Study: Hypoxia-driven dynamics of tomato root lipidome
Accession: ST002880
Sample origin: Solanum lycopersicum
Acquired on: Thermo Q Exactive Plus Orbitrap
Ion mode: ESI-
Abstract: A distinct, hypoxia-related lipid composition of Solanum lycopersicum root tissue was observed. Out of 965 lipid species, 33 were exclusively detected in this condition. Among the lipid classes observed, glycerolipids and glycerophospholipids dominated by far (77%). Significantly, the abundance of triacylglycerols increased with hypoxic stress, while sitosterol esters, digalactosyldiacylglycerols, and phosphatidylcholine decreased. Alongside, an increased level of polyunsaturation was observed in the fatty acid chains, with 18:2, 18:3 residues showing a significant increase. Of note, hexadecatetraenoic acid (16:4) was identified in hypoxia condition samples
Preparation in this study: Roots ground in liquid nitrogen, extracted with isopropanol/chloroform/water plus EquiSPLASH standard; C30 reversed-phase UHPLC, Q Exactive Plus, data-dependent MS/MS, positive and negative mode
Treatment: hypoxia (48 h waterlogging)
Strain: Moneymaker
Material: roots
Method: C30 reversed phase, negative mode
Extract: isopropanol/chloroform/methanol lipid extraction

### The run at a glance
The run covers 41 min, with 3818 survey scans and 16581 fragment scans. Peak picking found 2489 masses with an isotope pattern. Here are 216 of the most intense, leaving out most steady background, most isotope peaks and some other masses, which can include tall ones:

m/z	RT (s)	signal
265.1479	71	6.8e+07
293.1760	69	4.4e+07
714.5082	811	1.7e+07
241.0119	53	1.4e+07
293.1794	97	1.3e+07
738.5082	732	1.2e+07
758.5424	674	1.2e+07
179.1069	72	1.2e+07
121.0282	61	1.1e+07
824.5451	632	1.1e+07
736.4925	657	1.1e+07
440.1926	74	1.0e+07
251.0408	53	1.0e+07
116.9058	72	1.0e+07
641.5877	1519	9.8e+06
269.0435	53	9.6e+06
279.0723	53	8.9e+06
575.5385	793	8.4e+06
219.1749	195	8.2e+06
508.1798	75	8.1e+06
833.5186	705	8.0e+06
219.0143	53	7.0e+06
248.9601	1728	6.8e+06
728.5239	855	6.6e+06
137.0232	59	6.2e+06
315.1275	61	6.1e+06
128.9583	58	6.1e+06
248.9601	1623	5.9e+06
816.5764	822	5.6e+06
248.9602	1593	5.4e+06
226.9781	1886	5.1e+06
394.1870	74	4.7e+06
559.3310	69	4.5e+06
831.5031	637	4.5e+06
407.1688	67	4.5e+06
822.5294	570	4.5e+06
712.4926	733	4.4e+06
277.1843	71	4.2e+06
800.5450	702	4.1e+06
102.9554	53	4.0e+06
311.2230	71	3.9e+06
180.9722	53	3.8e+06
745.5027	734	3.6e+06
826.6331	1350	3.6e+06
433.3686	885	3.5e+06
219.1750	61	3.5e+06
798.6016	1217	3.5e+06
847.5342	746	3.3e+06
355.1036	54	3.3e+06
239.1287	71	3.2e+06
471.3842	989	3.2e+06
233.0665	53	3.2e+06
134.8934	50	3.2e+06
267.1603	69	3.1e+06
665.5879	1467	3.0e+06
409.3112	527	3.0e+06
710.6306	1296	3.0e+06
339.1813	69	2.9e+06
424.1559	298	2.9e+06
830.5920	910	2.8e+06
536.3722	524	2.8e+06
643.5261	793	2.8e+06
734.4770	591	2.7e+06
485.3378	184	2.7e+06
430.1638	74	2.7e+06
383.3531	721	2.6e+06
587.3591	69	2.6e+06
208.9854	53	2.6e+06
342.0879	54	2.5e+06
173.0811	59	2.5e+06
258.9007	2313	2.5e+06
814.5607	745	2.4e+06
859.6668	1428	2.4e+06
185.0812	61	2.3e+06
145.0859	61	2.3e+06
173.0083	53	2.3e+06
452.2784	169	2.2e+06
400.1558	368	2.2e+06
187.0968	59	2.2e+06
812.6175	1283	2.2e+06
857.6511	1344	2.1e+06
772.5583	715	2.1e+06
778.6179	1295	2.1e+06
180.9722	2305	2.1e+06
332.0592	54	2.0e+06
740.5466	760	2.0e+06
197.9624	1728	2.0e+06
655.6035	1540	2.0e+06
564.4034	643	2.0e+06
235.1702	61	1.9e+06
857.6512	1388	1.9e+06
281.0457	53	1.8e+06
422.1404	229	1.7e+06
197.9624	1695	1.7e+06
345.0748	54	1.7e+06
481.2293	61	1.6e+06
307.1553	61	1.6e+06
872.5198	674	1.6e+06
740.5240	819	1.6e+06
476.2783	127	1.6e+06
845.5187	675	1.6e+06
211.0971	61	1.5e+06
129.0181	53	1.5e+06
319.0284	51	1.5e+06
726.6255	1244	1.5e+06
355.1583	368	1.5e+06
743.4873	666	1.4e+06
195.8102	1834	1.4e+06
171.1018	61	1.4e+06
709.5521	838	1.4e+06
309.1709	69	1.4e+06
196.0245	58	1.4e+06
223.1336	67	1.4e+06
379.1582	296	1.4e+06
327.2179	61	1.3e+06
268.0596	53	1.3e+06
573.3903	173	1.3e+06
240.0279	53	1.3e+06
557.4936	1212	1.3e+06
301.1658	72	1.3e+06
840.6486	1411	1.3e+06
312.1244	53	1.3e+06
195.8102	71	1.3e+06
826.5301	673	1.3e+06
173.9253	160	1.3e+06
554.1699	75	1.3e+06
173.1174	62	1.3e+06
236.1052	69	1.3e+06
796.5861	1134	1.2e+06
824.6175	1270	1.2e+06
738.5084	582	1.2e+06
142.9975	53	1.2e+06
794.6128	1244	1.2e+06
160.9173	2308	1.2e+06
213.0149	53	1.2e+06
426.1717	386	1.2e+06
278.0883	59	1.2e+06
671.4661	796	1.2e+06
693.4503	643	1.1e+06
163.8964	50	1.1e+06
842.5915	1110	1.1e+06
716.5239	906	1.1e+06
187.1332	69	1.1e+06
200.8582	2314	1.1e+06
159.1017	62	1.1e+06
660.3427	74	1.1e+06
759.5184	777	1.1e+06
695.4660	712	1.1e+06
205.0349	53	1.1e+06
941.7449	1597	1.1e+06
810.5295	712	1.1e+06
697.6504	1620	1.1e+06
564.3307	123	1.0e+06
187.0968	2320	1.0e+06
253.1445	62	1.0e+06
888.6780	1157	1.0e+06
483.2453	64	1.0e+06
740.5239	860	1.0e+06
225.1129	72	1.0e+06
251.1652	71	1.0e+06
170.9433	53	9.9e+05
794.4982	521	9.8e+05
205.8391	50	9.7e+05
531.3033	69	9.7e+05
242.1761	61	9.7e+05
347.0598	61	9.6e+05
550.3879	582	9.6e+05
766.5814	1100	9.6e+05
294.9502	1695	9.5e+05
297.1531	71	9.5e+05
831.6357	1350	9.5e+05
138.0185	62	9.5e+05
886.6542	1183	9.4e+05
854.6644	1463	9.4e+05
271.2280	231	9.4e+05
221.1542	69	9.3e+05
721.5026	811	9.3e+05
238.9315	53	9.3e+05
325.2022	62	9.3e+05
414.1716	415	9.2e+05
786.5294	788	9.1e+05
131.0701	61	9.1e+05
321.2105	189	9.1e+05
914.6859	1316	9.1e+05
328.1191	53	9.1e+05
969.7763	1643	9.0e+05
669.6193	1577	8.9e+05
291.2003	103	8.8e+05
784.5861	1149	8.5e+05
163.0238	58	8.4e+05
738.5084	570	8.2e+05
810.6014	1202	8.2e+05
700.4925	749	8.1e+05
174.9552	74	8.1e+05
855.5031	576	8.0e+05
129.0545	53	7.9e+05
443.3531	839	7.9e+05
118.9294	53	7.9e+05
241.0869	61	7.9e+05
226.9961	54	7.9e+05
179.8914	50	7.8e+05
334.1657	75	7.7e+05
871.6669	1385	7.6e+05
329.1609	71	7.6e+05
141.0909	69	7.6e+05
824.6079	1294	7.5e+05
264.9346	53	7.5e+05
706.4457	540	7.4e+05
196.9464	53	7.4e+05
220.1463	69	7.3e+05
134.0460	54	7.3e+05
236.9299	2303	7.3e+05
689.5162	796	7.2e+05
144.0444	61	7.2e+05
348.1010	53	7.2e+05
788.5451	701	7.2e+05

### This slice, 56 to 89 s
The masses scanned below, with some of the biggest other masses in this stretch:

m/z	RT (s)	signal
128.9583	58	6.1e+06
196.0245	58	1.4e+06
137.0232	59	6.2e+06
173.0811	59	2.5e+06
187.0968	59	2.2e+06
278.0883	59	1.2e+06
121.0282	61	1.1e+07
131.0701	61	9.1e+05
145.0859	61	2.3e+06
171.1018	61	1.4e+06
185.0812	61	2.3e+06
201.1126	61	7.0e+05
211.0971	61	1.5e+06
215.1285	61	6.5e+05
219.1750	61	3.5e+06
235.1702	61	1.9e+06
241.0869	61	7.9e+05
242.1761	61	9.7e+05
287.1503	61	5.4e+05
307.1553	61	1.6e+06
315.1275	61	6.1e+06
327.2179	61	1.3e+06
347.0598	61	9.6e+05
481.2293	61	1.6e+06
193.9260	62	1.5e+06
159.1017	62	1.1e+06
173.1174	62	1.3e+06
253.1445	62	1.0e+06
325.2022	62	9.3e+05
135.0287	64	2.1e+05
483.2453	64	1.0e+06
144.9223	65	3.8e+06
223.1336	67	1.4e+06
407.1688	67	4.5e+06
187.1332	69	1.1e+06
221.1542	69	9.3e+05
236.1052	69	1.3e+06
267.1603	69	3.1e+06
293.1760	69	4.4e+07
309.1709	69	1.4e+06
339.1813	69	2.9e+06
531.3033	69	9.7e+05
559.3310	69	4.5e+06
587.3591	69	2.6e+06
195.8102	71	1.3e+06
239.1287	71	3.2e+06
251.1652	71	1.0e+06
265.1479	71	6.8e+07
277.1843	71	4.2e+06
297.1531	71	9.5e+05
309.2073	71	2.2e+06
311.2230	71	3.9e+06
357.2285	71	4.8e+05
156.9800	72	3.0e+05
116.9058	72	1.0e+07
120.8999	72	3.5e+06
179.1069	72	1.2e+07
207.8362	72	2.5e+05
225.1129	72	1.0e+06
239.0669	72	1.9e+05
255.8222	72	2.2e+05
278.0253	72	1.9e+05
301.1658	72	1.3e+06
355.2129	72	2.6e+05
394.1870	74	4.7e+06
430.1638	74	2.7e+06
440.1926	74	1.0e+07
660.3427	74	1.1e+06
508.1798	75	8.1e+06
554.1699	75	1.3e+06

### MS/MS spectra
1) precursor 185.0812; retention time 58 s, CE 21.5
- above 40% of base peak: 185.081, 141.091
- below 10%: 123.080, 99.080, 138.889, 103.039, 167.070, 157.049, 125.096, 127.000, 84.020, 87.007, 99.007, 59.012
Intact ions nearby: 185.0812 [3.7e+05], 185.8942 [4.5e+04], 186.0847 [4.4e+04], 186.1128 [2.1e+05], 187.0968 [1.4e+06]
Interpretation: Likely formula C9H14O4 ([M-H]-, ion C9H13O4-).

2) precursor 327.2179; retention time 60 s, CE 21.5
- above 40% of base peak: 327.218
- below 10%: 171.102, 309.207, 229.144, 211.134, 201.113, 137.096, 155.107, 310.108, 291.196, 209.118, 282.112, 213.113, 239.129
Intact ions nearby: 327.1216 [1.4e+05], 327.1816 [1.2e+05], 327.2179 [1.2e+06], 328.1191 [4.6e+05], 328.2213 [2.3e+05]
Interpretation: Ion formula C18H31O5-; adduct and structure open. (p = 1.00).
Peak formulas, by exact mass:
  155.107 C9H15O2- (loss of C9H16O3)
  201.113 C10H17O4- (loss of C8H14O)
  209.118 C12H17O3- (loss of C6H14O2)
  211.134 C12H19O3- (loss of C6H12O2)
  213.113 C11H17O4- (loss of C7H14O)
  229.144 C12H21O4- (loss of C6H10O)
  239.129 C13H19O4- (loss of C5H12O)
  291.196 C18H27O3- (loss of 2 H2O)
  309.207 C18H29O4- (loss of H2O)
  327.218 C18H31O5- precursor

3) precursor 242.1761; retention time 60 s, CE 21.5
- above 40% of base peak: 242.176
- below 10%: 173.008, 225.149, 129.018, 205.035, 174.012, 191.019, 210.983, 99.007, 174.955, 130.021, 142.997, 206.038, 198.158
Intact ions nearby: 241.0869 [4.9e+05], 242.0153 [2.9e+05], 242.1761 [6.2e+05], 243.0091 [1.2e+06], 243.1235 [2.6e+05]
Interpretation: Ion formula probably C13H24NO3-. A better scan would help confirm this.

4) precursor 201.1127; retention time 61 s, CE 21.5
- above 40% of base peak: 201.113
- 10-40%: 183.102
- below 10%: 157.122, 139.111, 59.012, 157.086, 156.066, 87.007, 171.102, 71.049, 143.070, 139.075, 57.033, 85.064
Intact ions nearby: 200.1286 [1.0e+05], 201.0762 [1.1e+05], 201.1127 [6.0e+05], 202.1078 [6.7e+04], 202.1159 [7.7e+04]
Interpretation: Elutes with scan 2, which has this ion among its fragments, so it may be a piece formed before the scan. From this scan alone: Likely formula C10H18O4 ([M-H]-, ion C10H17O4-).

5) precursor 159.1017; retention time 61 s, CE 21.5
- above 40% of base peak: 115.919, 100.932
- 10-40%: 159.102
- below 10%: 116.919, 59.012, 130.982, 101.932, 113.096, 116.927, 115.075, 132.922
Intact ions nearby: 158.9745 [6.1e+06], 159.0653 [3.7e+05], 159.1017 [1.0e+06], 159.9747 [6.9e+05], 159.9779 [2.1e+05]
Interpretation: Likely inorganic or metal-containing ion. (p = 0.80) The spectrum may be mixed.

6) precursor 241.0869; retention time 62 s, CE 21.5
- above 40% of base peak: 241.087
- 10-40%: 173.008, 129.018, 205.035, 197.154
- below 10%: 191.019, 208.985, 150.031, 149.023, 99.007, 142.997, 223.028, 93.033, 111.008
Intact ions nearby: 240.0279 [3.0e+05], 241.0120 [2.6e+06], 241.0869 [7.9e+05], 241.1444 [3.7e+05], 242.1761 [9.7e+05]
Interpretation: Ion formula probably C15H13O3-. Possibly formed in the source. The spectrum may be mixed.

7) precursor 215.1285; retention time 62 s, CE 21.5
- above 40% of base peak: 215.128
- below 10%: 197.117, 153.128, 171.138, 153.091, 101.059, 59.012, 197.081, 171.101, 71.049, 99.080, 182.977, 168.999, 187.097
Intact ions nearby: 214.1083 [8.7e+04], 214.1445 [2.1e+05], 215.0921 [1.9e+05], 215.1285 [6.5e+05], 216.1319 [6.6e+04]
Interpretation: Neutral losses: H2O to 197.117, C2H4 to 187.097, CO2 to 171.138.

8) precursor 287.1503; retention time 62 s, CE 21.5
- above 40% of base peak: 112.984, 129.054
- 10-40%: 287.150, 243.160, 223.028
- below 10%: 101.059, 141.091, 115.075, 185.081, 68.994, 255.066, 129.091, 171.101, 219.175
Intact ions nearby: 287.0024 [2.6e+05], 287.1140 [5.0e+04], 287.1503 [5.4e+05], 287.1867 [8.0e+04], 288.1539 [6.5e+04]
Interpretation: Ion formula probably C14H23O6-. Another ion of the same compound would help confirm this. The spectrum may be mixed.

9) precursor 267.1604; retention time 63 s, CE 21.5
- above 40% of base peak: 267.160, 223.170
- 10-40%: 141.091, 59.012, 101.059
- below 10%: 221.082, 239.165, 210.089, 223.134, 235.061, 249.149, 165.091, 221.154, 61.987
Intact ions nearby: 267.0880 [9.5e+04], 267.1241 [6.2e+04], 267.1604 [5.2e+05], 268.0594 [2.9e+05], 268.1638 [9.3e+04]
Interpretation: Ion formula C15H23O4-; adduct and structure open.

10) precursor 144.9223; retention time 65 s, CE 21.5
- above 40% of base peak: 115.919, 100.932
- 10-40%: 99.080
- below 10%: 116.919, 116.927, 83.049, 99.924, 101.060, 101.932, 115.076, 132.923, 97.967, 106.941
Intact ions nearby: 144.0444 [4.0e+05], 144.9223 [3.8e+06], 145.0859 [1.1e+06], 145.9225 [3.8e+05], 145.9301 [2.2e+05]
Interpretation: Likely inorganic or metal-containing ion. (p = 0.80)

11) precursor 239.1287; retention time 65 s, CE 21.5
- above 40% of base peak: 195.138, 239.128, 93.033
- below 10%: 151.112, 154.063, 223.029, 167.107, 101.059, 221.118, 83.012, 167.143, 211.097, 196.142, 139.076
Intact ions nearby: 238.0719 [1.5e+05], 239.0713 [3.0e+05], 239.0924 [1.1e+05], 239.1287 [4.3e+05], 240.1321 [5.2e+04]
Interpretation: Likely formula C13H20O4 ([M-H]-, ion C13H19O4-). A better scan would help confirm this. (p = 0.81) The spectrum may be mixed.
Peak formulas, by exact mass:
  151.112 C10H15O- (loss of C3H4O3)
  195.138 C12H19O2- (loss of CO2)
  221.118 C13H17O3- (loss of H2O)
  239.128 C13H19O4- precursor

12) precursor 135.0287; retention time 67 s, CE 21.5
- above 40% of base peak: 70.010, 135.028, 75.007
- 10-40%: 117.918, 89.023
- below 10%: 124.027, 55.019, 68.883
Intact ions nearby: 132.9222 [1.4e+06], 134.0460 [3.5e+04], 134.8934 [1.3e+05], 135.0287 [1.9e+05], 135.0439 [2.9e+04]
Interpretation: Neutral losses: C2H4O2 to 75.007. The spectrum may be mixed.

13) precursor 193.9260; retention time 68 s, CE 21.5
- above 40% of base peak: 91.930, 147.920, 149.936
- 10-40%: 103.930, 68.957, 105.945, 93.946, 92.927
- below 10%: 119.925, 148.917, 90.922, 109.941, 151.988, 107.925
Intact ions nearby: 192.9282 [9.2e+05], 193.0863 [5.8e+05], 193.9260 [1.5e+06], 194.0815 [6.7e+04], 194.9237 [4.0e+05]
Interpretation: Likely inorganic or metal-containing ion. (p = 0.80)

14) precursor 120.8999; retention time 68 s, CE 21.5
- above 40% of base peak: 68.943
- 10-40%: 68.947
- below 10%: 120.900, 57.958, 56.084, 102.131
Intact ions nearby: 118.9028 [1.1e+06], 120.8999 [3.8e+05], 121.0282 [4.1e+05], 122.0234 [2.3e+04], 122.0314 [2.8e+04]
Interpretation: Likely inorganic or metal-containing ion. (p = 0.65) The spectrum may be mixed.

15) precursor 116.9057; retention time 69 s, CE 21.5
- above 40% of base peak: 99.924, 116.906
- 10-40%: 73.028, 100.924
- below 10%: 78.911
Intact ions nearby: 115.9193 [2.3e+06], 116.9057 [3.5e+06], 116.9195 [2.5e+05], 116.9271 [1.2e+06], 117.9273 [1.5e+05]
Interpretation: Likely inorganic or metal-containing ion. A better scan would help confirm this. (p = 0.78)

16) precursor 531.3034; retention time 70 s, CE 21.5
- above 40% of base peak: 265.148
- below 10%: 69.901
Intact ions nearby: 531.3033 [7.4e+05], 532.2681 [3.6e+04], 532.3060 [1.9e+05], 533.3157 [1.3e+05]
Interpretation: Ion formula C24H51O8S2-; adduct and structure open. Another ion of the same compound would help confirm this. (p = 0.96).
Peak formulas, by exact mass:
  265.148 C12H25O4S-

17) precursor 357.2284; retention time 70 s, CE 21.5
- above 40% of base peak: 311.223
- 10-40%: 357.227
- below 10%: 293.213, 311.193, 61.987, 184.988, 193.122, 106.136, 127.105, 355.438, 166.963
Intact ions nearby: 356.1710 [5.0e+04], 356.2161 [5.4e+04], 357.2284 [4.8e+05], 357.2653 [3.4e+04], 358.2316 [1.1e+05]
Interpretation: Ion formula C19H33O6-; adduct and structure open. (p = 0.99).
Peak formulas, by exact mass:
  311.223 C18H31O4- (loss of CH2O2)
  357.227 C19H33O6- precursor

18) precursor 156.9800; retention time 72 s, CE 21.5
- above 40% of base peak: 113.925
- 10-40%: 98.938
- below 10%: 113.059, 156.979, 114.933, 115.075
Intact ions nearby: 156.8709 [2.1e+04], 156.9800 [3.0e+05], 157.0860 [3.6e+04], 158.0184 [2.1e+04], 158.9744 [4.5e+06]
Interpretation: Likely inorganic or metal-containing ion. (p = 0.80)

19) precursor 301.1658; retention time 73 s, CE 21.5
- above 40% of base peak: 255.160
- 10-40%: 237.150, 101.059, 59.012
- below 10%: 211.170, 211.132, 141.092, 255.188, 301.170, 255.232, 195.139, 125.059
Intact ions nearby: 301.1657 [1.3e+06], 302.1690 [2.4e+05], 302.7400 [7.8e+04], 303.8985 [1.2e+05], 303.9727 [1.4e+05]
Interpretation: Ion formula C15H25O6-; adduct and structure open. (p = 0.99).
Peak formulas, by exact mass:
  211.170 C13H23O2- (loss of C2H2O4)
  237.150 C14H21O3- (loss of CH2O2 + H2O)
  255.160 C14H23O4- (loss of CH2O2)

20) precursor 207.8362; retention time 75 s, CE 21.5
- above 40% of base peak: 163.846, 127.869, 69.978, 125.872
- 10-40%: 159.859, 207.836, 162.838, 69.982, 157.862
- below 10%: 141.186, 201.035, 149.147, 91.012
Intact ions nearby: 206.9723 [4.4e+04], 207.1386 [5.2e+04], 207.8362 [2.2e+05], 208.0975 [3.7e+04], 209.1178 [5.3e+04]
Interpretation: Likely inorganic or metal-containing ion. (p = 0.80)

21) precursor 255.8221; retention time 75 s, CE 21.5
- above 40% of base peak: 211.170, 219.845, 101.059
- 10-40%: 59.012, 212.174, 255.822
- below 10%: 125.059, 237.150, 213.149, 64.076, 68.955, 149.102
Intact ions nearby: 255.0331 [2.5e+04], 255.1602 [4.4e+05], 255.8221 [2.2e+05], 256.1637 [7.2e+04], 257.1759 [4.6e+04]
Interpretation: Likely inorganic or metal-containing ion. A better scan would help confirm this. (p = 0.78) The spectrum may be mixed.

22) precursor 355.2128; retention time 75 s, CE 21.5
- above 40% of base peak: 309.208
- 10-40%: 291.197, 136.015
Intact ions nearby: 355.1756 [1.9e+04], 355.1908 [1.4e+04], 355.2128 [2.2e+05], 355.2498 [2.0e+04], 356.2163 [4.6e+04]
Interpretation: Ion formula C19H31O6-; adduct and structure open. (p = 0.99).
Peak formulas, by exact mass:
  291.197 C18H27O3- (loss of CH2O2 + H2O)
  309.208 C18H29O4- (loss of CH2O2)

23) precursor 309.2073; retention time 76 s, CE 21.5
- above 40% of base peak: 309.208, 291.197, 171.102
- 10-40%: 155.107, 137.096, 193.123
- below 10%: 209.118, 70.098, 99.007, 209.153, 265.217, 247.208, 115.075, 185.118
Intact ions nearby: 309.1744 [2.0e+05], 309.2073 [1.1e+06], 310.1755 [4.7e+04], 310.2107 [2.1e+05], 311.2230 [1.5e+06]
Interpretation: Ion formula C18H29O4-; adduct and structure open. A better scan would help confirm this. (p = 0.97).
Peak formulas, by exact mass:
  155.107 C9H15O2- (loss of C9H14O2)
  171.102 C9H15O3- (loss of C9H14O)
  193.123 C12H17O2- (loss of C6H12O2)
  209.118 C12H17O3- (loss of C6H12O)
  265.217 C17H29O2- (loss of CO2)
  291.197 C18H27O3- (loss of H2O)
  309.208 C18H29O4- precursor

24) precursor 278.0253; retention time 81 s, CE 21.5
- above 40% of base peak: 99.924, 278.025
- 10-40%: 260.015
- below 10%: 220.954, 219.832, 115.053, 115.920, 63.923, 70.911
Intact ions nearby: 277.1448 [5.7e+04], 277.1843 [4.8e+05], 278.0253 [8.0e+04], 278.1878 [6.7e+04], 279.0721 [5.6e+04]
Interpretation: Likely inorganic or metal-containing ion. (p = 0.80) The spectrum may be mixed.

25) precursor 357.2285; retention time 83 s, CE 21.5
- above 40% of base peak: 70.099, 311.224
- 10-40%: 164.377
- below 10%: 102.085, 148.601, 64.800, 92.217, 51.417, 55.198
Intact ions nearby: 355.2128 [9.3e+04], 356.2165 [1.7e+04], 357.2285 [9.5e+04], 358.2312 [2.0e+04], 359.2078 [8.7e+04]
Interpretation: Ion formula C19H33O6-; adduct and structure open. A better scan would help confirm this. Much of the strong signal is not assigned to this ion.

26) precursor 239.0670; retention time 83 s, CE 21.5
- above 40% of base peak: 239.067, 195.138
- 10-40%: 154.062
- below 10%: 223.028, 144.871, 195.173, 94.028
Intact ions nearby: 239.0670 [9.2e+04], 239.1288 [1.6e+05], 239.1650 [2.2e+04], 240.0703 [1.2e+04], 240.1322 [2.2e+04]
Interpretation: Ion formula C10H11N2O5-; adduct and structure open. A better scan would help confirm this. The spectrum may be mixed.

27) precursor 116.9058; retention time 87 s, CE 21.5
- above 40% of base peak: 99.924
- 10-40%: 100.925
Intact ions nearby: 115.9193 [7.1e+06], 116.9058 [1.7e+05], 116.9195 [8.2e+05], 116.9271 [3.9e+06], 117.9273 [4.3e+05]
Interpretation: Likely inorganic or metal-containing ion. A better scan would help confirm this. (p = 0.78) The spectrum may be mixed.

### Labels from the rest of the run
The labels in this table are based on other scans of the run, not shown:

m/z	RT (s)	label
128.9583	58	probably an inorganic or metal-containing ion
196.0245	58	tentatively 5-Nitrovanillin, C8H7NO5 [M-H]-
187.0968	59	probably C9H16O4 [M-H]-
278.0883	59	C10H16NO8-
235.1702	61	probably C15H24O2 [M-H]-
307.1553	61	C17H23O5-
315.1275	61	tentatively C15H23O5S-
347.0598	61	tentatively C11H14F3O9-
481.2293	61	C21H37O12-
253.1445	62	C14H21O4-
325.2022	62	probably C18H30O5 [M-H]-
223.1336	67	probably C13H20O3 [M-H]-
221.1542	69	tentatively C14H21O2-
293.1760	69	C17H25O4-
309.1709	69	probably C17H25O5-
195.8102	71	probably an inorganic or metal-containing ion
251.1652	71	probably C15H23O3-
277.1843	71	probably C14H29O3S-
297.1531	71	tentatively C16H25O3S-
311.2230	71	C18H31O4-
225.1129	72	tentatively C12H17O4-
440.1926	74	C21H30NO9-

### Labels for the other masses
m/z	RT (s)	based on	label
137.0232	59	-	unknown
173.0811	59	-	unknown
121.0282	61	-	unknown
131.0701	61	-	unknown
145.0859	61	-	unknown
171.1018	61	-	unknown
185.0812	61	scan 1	probably C9H14O4 [M-H]-
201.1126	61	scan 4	probably C10H18O4 [M-H]-
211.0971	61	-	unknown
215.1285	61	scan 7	unknown
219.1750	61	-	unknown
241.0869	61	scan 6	tentatively C15H13O3- (the spectrum may be mixed)
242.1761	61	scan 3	tentatively C13H24NO3-
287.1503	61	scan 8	tentatively C14H23O6- (the spectrum may be mixed)
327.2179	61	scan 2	C18H31O5-
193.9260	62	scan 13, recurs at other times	probably an inorganic or metal-containing ion (perhaps background, or a peak's tail)
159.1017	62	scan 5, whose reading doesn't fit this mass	unknown
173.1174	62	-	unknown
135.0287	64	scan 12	unknown
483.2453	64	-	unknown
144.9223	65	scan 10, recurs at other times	probably an inorganic or metal-containing ion (perhaps background, or a peak's tail)
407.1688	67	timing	probably [M+CF3COO]- of the molecule that gives 293.1760 (C17H26O4)
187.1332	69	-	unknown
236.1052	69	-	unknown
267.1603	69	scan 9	probably C15H23O4-
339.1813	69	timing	probably [M+HCOO]- of the molecule that gives 293.1760 (C17H26O4)
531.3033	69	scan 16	probably C24H51O8S2-
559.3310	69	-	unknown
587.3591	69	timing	probably [2M-H]- of the molecule that gives 293.1760 (C17H26O4)
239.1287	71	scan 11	probably C13H20O4 [M-H]- (the spectrum may be mixed)
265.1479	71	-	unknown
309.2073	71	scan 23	probably C18H29O4-
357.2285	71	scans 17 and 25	C19H33O6-
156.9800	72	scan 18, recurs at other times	probably an inorganic or metal-containing ion (perhaps background, or a peak's tail)
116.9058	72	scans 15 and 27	probably an inorganic or metal-containing ion
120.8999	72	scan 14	probably an inorganic or metal-containing ion
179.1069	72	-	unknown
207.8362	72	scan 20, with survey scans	probably an isotope peak of 205.8391
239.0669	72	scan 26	probably C10H11N2O5- (the spectrum may be mixed)
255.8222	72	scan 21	probably an inorganic or metal-containing ion
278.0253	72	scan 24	probably an inorganic or metal-containing ion
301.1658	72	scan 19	C15H25O6-
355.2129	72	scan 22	C19H31O6-
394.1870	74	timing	probably [M-H]- of the molecule that gives 440.1926 (C20H29NO7)
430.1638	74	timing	probably [M+Cl]- of the molecule that gives 440.1926 (C20H29NO7)
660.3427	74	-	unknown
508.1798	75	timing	probably [M+HCOO+HCOONa]- of the molecule that gives 440.1926 (C20H29NO7)
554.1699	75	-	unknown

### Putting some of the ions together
- At 69 s, 4 masses probably come from one molecule, C17H26O4: 293.1760 [M-H]-, 339.1813 [M+HCOO]-, 407.1688 [M+CF3COO]- and 587.3591 [2M-H]-.
- At 74 s, 4 masses probably come from one molecule, C20H29NO7: 440.1926 [M+HCOO]-, 394.1870 [M-H]-, 430.1638 [M+Cl]- and 508.1798 [M+HCOO+HCOONa]-.